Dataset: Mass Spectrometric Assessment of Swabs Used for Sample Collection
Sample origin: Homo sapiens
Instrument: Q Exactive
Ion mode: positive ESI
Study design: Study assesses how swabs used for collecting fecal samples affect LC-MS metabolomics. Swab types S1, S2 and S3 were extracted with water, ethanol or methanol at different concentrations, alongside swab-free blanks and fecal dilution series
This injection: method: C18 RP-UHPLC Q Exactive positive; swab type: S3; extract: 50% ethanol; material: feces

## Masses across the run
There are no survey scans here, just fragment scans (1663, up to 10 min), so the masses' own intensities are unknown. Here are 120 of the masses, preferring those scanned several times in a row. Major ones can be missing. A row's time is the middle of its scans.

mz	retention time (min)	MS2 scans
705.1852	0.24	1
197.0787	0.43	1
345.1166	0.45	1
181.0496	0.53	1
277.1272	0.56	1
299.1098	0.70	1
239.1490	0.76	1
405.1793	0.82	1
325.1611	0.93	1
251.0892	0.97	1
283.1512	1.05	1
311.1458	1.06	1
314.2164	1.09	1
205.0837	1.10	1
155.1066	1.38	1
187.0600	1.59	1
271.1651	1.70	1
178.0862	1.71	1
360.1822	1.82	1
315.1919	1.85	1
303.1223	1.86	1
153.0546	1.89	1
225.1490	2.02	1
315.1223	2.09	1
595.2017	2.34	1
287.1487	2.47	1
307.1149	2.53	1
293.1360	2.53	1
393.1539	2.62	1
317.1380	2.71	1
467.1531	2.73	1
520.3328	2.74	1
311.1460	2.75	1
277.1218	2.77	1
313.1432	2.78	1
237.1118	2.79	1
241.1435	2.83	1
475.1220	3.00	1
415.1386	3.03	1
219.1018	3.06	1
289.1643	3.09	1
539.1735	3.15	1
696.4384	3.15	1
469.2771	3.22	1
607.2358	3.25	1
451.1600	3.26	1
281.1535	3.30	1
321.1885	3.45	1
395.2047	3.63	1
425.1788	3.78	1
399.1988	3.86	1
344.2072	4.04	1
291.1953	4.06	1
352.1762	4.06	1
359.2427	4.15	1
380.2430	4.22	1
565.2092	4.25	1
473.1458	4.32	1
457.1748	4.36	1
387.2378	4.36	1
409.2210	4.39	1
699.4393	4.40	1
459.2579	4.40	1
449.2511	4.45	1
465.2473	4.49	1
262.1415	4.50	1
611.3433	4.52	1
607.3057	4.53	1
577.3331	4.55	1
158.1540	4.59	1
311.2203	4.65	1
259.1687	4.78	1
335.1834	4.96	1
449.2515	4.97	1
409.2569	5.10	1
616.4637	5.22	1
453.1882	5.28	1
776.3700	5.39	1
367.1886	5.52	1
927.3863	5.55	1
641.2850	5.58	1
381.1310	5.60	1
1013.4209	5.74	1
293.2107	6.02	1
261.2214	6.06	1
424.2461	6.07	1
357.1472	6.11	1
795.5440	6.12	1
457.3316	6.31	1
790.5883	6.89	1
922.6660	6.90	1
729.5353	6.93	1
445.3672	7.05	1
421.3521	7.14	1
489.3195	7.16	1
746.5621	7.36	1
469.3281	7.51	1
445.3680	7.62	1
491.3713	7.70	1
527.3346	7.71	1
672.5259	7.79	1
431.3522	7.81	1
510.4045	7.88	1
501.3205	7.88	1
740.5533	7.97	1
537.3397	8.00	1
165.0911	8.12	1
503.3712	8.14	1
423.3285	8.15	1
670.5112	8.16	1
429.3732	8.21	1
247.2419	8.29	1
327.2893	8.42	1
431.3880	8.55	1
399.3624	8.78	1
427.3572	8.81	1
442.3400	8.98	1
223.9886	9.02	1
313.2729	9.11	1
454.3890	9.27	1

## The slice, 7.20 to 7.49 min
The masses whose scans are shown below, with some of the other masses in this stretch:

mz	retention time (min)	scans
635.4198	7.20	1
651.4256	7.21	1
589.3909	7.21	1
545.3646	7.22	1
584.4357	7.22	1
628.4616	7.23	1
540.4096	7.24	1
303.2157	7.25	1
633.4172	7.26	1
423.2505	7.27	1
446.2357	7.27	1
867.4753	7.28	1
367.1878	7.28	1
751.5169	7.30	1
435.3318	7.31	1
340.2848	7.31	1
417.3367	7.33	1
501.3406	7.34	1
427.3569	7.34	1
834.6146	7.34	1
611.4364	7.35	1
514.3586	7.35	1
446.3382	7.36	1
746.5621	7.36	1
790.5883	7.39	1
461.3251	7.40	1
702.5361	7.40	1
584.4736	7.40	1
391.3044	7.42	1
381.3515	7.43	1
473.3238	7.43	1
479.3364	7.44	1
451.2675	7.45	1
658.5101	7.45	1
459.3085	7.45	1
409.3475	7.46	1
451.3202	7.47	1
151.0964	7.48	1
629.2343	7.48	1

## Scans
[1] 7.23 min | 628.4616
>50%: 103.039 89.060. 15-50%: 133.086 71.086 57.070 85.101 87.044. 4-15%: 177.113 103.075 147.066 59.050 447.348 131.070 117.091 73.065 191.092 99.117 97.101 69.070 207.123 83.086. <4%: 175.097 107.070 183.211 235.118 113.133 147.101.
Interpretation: [M+NH4]+ of C31H62O11; a weak lead is CCCCCCCCCCCCCOCCOCCOCCOCCOCCOCCOCCOCCOCC(=O)O or something close to it.
Peaks: 57.070 C4H9+ | 59.050 C3H7O+ | 69.070 C5H9+ | 71.086 C5H11+ | 73.065 C4H9O+ | 83.086 C6H11+ | 85.101 C6H13+ | 87.044 C4H7O2+ | 89.060 C4H9O2+ | 97.101 C7H13+ | 99.117 C7H15+ | 103.039 C4H7O3+ | 103.075 C5H11O2+ | 117.091 C6H13O2+ | 131.070 C6H11O3+ | 133.086 C6H13O3+ | 147.066 C6H11O4+ | 177.113 C8H17O4+ | 191.092 C8H15O5+ | 207.123 C9H19O5+

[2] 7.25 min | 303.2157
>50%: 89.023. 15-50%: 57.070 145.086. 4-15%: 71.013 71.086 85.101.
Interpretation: Tentatively dibutyl 2-butoxybutanedioate, CCCCOC(=O)CC(OCCCC)C(=O)OCCCC (C16H30O5, [M+H]+).
Peaks: 57.070 C4H9+ | 71.013 C3H3O2+ | 71.086 C5H11+ | 85.101 C6H13+ | 89.023 C3H5O3+ | 145.086 C7H13O3+
Chance of each structure for C16H30O5 [M+H]+: dibutyl 2-butoxybutanedioate, CCCCOC(=O)CC(OCCCC)C(=O)OCCCC 0.59 | bis(2-methylpropyl) 2-(2-methylpropoxy)butanedioate, CC(C)COC(=O)CC(OCC(C)C)C(=O)OCC(C)C 0.09 | not listed 0.32

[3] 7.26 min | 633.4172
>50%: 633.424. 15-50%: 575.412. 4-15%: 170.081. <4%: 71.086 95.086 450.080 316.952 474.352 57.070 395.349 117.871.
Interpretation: Appears at about the same time as scan 1, and together they fit one molecule, C31H62O11, as [M+NH4]+ there and [M+Na]+ here. Going by this scan only: Low-mass fragments fit 95.086 C7H11+, 71.086 C5H11+, 57.070 C4H9+. No confident formula. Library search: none.

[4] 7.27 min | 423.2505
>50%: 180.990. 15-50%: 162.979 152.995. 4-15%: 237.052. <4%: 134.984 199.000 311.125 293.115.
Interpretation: Tentatively dibutyl 2-dibutoxyphosphorylbutanedioate, CCCCOC(=O)CC(C(=O)OCCCC)P(=O)(OCCCC)OCCCC (C20H39O7P, [M+H]+).
Peaks: 152.995 C3H6O5P+ | 162.979 C4H4O5P+ | 180.990 C4H6O6P+ | 237.052 C8H14O6P+
Chance of each structure for C20H39O7P [M+H]+: dibutyl 2-dibutoxyphosphorylbutanedioate, CCCCOC(=O)CC(C(=O)OCCCC)P(=O)(OCCCC)OCCCC 0.63 | not listed 0.37

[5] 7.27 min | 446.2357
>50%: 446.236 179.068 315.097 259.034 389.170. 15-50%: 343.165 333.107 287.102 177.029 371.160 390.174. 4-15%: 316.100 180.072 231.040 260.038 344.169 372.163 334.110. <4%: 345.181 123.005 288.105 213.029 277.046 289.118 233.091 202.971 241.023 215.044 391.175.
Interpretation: C20H39NaO7P+; most likely C20H39O7P as [M+Na]+. No structure assigned. The selected precursor is its M+1 isotope peak.

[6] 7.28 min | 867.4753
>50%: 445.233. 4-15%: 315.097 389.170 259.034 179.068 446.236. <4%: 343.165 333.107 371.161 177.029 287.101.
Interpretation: Elutes with scan 4, and the two masses fit one molecule, C20H39O7P, as [M+H]+ there and [2M+Na]+ here. That would make the ion C40H78NaO14P2+.
Peaks: 179.068 C8H12NaO3+ | 259.034 C8H13NaO6P+ | 315.097 C12H21NaO6P+ | 389.170 C16H31NaO7P+ | 445.233 C20H39NaO7P+

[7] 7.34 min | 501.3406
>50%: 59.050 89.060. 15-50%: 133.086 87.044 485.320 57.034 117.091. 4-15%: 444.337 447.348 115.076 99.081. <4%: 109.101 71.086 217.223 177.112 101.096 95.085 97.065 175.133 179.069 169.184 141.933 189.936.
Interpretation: [M+Na]+ of C25H50O8; a weak lead is CCCCCCCCCCCCCOCCOCCOCCOCCOCCOCC(=O)O or something close to it. Likely class: Carboxylic acids and derivatives. A better scan would help confirm this.
Peaks: 57.034 C3H5O+ | 59.050 C3H7O+ | 87.044 C4H7O2+ | 89.060 C4H9O2+ | 99.081 C6H11O+ | 115.076 C6H11O2+ | 117.091 C6H13O2+ | 133.086 C6H13O3+

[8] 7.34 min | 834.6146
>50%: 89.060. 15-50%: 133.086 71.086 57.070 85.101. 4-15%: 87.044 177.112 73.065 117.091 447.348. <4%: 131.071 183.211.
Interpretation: C41H88NO15+; most likely C41H84O15 as [M+NH4]+. No structure assigned. Likely class: Organooxygen compounds.
Peaks: 57.070 C4H9+ | 71.086 C5H11+ | 73.065 C4H9O+ | 85.101 C6H13+ | 87.044 C4H7O2+ | 89.060 C4H9O2+ | 117.091 C6H13O2+ | 133.086 C6H13O3+ | 177.112 C8H17O4+ | 447.348 C28H47O4+
Chance of each structure for C41H84O15 [M+NH4]+: CCCCCCCCCCCCCOCCOCCOCCOCCOCCOCCOCCOCCOCCOCCOCCOCCOCCOCCO 0.28 | CC(C)CCCCCCCCCCOCCOCCOCCOCCOCCOCCOCCOCCOCCOCCOCCOCCOCCOCCO 0.06 | not listed 0.66

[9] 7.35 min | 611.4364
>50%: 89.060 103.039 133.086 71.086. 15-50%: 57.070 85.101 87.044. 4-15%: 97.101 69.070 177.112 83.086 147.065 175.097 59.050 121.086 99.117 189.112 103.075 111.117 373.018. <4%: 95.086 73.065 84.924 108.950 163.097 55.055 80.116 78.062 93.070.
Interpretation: [M+H]+ of C31H62O11; a weak lead is CCCCCCCCCCCCCOCCOCCOCCOCCOCCOCCOCCOCCOCC(=O)O or something close to it.
Peaks: 57.070 C4H9+ | 59.050 C3H7O+ | 69.070 C5H9+ | 71.086 C5H11+ | 83.086 C6H11+ | 85.101 C6H13+ | 87.044 C4H7O2+ | 89.060 C4H9O2+ | 97.101 C7H13+ | 99.117 C7H15+ | 103.039 C4H7O3+ | 103.075 C5H11O2+ | 111.117 C8H15+ | 121.086 C5H13O3+ | 133.086 C6H13O3+ | 147.065 C6H11O4+ | 175.097 C8H15O4+ | 177.112 C8H17O4+ | 189.112 C9H17O4+

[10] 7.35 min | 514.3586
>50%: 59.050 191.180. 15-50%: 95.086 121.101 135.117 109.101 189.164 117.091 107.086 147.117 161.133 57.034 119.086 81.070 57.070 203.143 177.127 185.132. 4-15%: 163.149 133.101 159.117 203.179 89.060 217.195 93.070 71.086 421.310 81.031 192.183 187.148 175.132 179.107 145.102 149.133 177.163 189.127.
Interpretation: Low-mass fragments fit 163.149 C12H19+, 161.133 C12H17+, 159.117 C12H15+, 149.133 C11H17+, 147.117 C11H15+, 145.102 C11H13+, 135.117 C10H15+, 133.101 C10H13+, 121.101 C9H13+, 119.086 C9H11+, 117.091 C6H13O2+, 109.101 C8H13+, 107.086 C8H11+, 95.086 C7H11+, 93.070 C7H9+, 89.060 C4H9O2+, 81.070 C6H9+, 71.086 C5H11+, 59.050 C3H7O+, 57.070 C4H9+, 57.034 C3H5O+. Tentative formulas, best first: C24H52NO10+ 0.47. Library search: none.

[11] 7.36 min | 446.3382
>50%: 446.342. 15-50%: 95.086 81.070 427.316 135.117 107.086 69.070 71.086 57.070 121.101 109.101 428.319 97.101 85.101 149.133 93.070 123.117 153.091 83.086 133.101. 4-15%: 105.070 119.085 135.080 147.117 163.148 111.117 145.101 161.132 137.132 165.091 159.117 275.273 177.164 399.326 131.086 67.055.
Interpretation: Low-mass fragments fit 163.148 C12H19+, 161.132 C12H17+, 159.117 C12H15+, 149.133 C11H17+, 147.117 C11H15+, 145.101 C11H13+, 137.132 C10H17+, 135.117 C10H15+, 133.101 C10H13+, 131.086 C10H11+, 123.117 C9H15+, 121.101 C9H13+, 119.085 C9H11+, 111.117 C8H15+, 109.101 C8H13+, 107.086 C8H11+, 105.070 C8H9+, 97.101 C7H13+, 95.086 C7H11+, 93.070 C7H9+, 85.101 C6H13+, 83.086 C6H11+, 81.070 C6H9+, 71.086 C5H11+, 69.070 C5H9+, 67.055 C5H7+, 57.070 C4H9+. No confident formula. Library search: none.

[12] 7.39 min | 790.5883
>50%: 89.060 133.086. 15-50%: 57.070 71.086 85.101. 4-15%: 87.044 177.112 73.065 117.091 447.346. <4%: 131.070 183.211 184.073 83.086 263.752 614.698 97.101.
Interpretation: C39H84NO14+; most likely C39H80O14 as [M+NH4]+. No structure assigned. Likely class: Organooxygen compounds.
Peaks: 57.070 C4H9+ | 71.086 C5H11+ | 73.065 C4H9O+ | 85.101 C6H13+ | 87.044 C4H7O2+ | 89.060 C4H9O2+ | 117.091 C6H13O2+ | 133.086 C6H13O3+ | 177.112 C8H17O4+
Chance of each structure for C39H80O14 [M+NH4]+: CCCCCCCCCCCCCOCCOCCOCCOCCOCCOCCOCCOCCOCCOCCOCCOCCOCCO 0.26 | CC(C)CCCCCCCCCCOCCOCCOCCOCCOCCOCCOCCOCCOCCOCCOCCOCCOCCO 0.05 | not listed 0.69

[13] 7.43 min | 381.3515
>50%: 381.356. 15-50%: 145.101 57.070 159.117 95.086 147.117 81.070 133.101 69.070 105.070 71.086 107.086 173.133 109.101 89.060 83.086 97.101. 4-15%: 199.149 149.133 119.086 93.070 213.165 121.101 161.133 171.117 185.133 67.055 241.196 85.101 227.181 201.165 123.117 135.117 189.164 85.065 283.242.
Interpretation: Tentative formulas, best first: C28H45+ 0.86. Assuming C28H45+: fragments: 283.242 C21H31+, 241.196 C18H25+, 227.181 C17H23+, 213.165 C16H21+, 201.165 C15H21+, 199.149 C15H19+, 189.164 C14H21+, 185.133 C14H17+, 173.133 C13H17+, 171.117 C13H15+, 161.133 C12H17+, 159.117 C12H15+, 149.133 C11H17+, 147.117 C11H15+, 145.101 C11H13+, 135.117 C10H15+, 133.101 C10H13+, 123.117 C9H15+, 121.101 C9H13+, 119.086 C9H11+, 109.101 C8H13+, 107.086 C8H11+, 105.070 C8H9+, 97.101 C7H13+, 95.086 C7H11+, 93.070 C7H9+, 85.101 C6H13+, 83.086 C6H11+, 81.070 C6H9+, 71.086 C5H11+, 69.070 C5H9+, 67.055 C5H7+, 57.070 C4H9+. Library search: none.

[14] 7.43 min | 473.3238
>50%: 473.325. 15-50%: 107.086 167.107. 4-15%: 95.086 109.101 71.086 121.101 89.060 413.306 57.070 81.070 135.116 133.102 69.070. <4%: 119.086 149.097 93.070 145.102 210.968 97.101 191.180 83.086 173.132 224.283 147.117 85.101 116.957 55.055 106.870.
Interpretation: Ion formula probably C27H46NaO5+.
Peaks: 55.055 C4H7+ | 57.070 C4H9+ | 69.070 C5H9+ | 71.086 C5H11+ | 81.070 C6H9+ | 83.086 C6H11+ | 85.101 C6H13+ | 93.070 C7H9+ | 95.086 C7H11+ | 97.101 C7H13+ | 107.086 C8H11+ | 109.101 C8H13+ | 119.086 C9H11+ | 121.101 C9H13+ | 133.102 C10H13+ | 135.116 C10H15+ | 145.102 C11H13+ | 147.117 C11H15+ | 149.097 C10H13O+ | 167.107 C10H15O2+ | 173.132 C13H17+ | 191.180 C14H23+ | 413.306 C27H41O3+ | 473.325 precursor

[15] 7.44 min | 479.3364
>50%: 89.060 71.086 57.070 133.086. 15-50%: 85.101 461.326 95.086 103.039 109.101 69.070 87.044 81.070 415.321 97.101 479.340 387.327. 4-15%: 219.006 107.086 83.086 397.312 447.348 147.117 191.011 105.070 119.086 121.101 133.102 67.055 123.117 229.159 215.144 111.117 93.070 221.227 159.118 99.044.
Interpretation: Ion formula C28H47O6+; adduct and structure open. A better scan would help confirm this.
Peaks: 57.070 C4H9+ | 67.055 C5H7+ | 69.070 C5H9+ | 71.086 C5H11+ | 81.070 C6H9+ | 83.086 C6H11+ | 85.101 C6H13+ | 87.044 C4H7O2+ | 93.070 C7H9+ | 95.086 C7H11+ | 97.101 C7H13+ | 99.044 C5H7O2+ | 103.039 C4H7O3+ | 105.070 C8H9+ | 107.086 C8H11+ | 109.101 C8H13+ | 111.117 C8H15+ | 119.086 C9H11+ | 121.101 C9H13+ | 123.117 C9H15+ | 133.102 C10H13+ | 147.117 C11H15+ | 159.118 C12H15+ | 221.227 C16H29+ | 229.159 C16H21O+ | 387.327 C26H43O2+ (C2H4O4 lost) | 397.312 C27H41O2+ | 415.321 C27H43O3+ (CH2O2 + H2O lost) | 461.326 C28H45O5+ (H2O lost) | 479.340 precursor

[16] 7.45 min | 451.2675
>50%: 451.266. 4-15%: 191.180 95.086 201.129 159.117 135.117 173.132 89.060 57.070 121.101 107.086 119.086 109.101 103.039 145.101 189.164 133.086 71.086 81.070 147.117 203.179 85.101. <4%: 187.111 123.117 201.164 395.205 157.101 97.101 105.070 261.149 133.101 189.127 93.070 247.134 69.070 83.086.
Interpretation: Losses from the precursor: C4H8 to 395.205. Low-mass fragments fit 173.132 C13H17+, 159.117 C12H15+, 157.101 C12H13+, 147.117 C11H15+, 145.101 C11H13+, 135.117 C10H15+, 133.101 C10H13+, 123.117 C9H15+, 121.101 C9H13+, 119.086 C9H11+, 109.101 C8H13+, 107.086 C8H11+, 105.070 C8H9+, 103.039 C4H7O3+, 97.101 C7H13+, 95.086 C7H11+, 93.070 C7H9+, 89.060 C4H9O2+, 85.101 C6H13+, 83.086 C6H11+, 81.070 C6H9+, 71.086 C5H11+, 69.070 C5H9+, 57.070 C4H9+. Tentative formulas, best first: C25H39O7+ 0.41. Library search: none.

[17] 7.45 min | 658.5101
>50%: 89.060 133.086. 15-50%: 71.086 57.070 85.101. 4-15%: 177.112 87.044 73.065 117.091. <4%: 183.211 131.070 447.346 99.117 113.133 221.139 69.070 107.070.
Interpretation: [M+NH4]+ of C33H68O11; a weak lead is C13-Alcohol-10-ethoxylate, CCCCCCCCCCCCCOCCOCCOCCOCCOCCOCCOCCOCCOCCOCCO or something close to it. Likely class: Organooxygen compounds.
Peaks: 57.070 C4H9+ | 71.086 C5H11+ | 73.065 C4H9O+ | 85.101 C6H13+ | 87.044 C4H7O2+ | 89.060 C4H9O2+ | 117.091 C6H13O2+ | 133.086 C6H13O3+ | 177.112 C8H17O4+
Chance of each structure for C33H68O11 [M+NH4]+: C13-Alcohol-10-ethoxylate, CCCCCCCCCCCCCOCCOCCOCCOCCOCCOCCOCCOCCOCCOCCO 0.38 | CC(C)CCCCCCCCCCOCCOCCOCCOCCOCCOCCOCCOCCOCCOCCO 0.04 | not listed 0.58

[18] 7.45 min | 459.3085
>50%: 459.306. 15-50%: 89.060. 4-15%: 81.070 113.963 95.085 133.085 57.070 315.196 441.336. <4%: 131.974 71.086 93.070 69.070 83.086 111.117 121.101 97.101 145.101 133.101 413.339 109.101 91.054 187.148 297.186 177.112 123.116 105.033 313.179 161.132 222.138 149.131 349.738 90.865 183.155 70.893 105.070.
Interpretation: Low-mass fragments fit 161.132 C12H17+, 145.101 C11H13+, 133.101 C10H13+, 123.116 C9H15+, 121.101 C9H13+, 111.117 C8H15+, 109.101 C8H13+, 105.070 C8H9+, 97.101 C7H13+, 95.085 C7H11+, 93.070 C7H9+, 91.054 C7H7+, 89.060 C4H9O2+, 83.086 C6H11+, 81.070 C6H9+, 71.086 C5H11+, 69.070 C5H9+, 57.070 C4H9+. No confident formula. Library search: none.

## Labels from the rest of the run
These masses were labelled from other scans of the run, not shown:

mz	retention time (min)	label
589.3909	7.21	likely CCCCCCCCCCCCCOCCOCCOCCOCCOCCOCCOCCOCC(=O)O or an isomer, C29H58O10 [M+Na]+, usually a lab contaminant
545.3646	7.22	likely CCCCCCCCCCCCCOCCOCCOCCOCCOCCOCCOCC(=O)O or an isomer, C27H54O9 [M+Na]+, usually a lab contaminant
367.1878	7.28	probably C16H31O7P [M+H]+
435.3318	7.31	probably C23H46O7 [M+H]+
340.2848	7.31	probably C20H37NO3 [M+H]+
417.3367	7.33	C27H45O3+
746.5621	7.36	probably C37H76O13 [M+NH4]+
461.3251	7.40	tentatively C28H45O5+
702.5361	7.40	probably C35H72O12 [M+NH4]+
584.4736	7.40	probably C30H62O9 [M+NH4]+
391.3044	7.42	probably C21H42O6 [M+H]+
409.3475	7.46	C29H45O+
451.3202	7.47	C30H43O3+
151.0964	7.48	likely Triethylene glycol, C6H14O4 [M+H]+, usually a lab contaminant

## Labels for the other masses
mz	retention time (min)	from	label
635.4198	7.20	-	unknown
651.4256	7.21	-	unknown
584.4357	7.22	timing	probably [M+NH4]+ of the molecule that gives 589.3909 (likely CCCCCCCCCCCCCOCCOCCOCCOCCOCCOCCOCCOCC(=O)O or an isomer), usually a lab contaminant
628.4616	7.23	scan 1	tentatively CCCCCCCCCCCCCOCCOCCOCCOCCOCCOCCOCCOCCOCC(=O)O or an isomer, C31H62O11 [M+NH4]+, usually a lab contaminant
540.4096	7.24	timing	probably [M+NH4]+ of the molecule that gives 545.3646 (likely CCCCCCCCCCCCCOCCOCCOCCOCCOCCOCCOCC(=O)O or an isomer), usually a lab contaminant
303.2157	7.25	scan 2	tentatively dibutyl 2-butoxybutanedioate, C16H30O5 [M+H]+, usually a lab contaminant
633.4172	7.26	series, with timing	probably [M+Na]+ of the molecule that gives 628.4616 (C31H62O11), usually a lab contaminant
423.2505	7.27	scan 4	tentatively dibutyl 2-dibutoxyphosphorylbutanedioate, C20H39O7P [M+H]+, usually a lab contaminant
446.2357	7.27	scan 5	perhaps an isotope peak of C20H39NaO7P+
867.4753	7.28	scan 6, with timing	probably [2M+Na]+ of the molecule that gives 423.2505 (tentatively dibutyl 2-dibutoxyphosphorylbutanedioate), usually a lab contaminant
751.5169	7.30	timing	probably [M+Na]+ of the molecule that gives 746.5621 (C37H76O13)
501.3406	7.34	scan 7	tentatively CCCCCCCCCCCCCOCCOCCOCCOCCOCCOCC(=O)O or an isomer, C25H50O8 [M+Na]+, usually a lab contaminant
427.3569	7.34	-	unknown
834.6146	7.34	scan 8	probably C41H84O15 [M+NH4]+
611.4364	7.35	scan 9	tentatively CCCCCCCCCCCCCOCCOCCOCCOCCOCCOCCOCCOCCOCC(=O)O or an isomer, C31H62O11 [M+H]+, usually a lab contaminant
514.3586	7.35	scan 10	unknown
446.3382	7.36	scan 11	unknown
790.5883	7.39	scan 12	probably C39H80O14 [M+NH4]+
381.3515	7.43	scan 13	unknown
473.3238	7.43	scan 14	tentatively C27H46NaO5+
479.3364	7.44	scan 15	probably C28H47O6+
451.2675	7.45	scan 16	unknown
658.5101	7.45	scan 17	tentatively C13-Alcohol-10-ethoxylate or an isomer, C33H68O11 [M+NH4]+, usually a lab contaminant
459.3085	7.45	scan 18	unknown
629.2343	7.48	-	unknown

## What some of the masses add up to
- At 7.21 min, 2 masses probably come from one molecule, likely CCCCCCCCCCCCCOCCOCCOCCOCCOCCOCCOCCOCC(=O)O or an isomer (C29H58O10), usually a lab contaminant: 589.3909 [M+Na]+ and 584.4357 [M+NH4]+.
- At 7.22 min, 2 masses probably come from one molecule, likely CCCCCCCCCCCCCOCCOCCOCCOCCOCCOCCOCC(=O)O or an isomer (C27H54O9), usually a lab contaminant: 545.3646 [M+Na]+ and 540.4096 [M+NH4]+.
- At 7.23 min, 2 masses probably come from one molecule, tentatively CCCCCCCCCCCCCOCCOCCOCCOCCOCCOCCOCCOCCOCC(=O)O or an isomer (C31H62O11), usually a lab contaminant: 628.4616 [M+NH4]+ and 633.4172 [M+Na]+.
- At 7.27 min, 2 masses probably come from one molecule, tentatively dibutyl 2-dibutoxyphosphorylbutanedioate (C20H39O7P), usually a lab contaminant: 423.2505 [M+H]+ and 867.4753 [2M+Na]+.
- At 7.36 min, 2 masses probably come from one molecule, C37H76O13: 746.5621 [M+NH4]+ and 751.5169 [M+Na]+.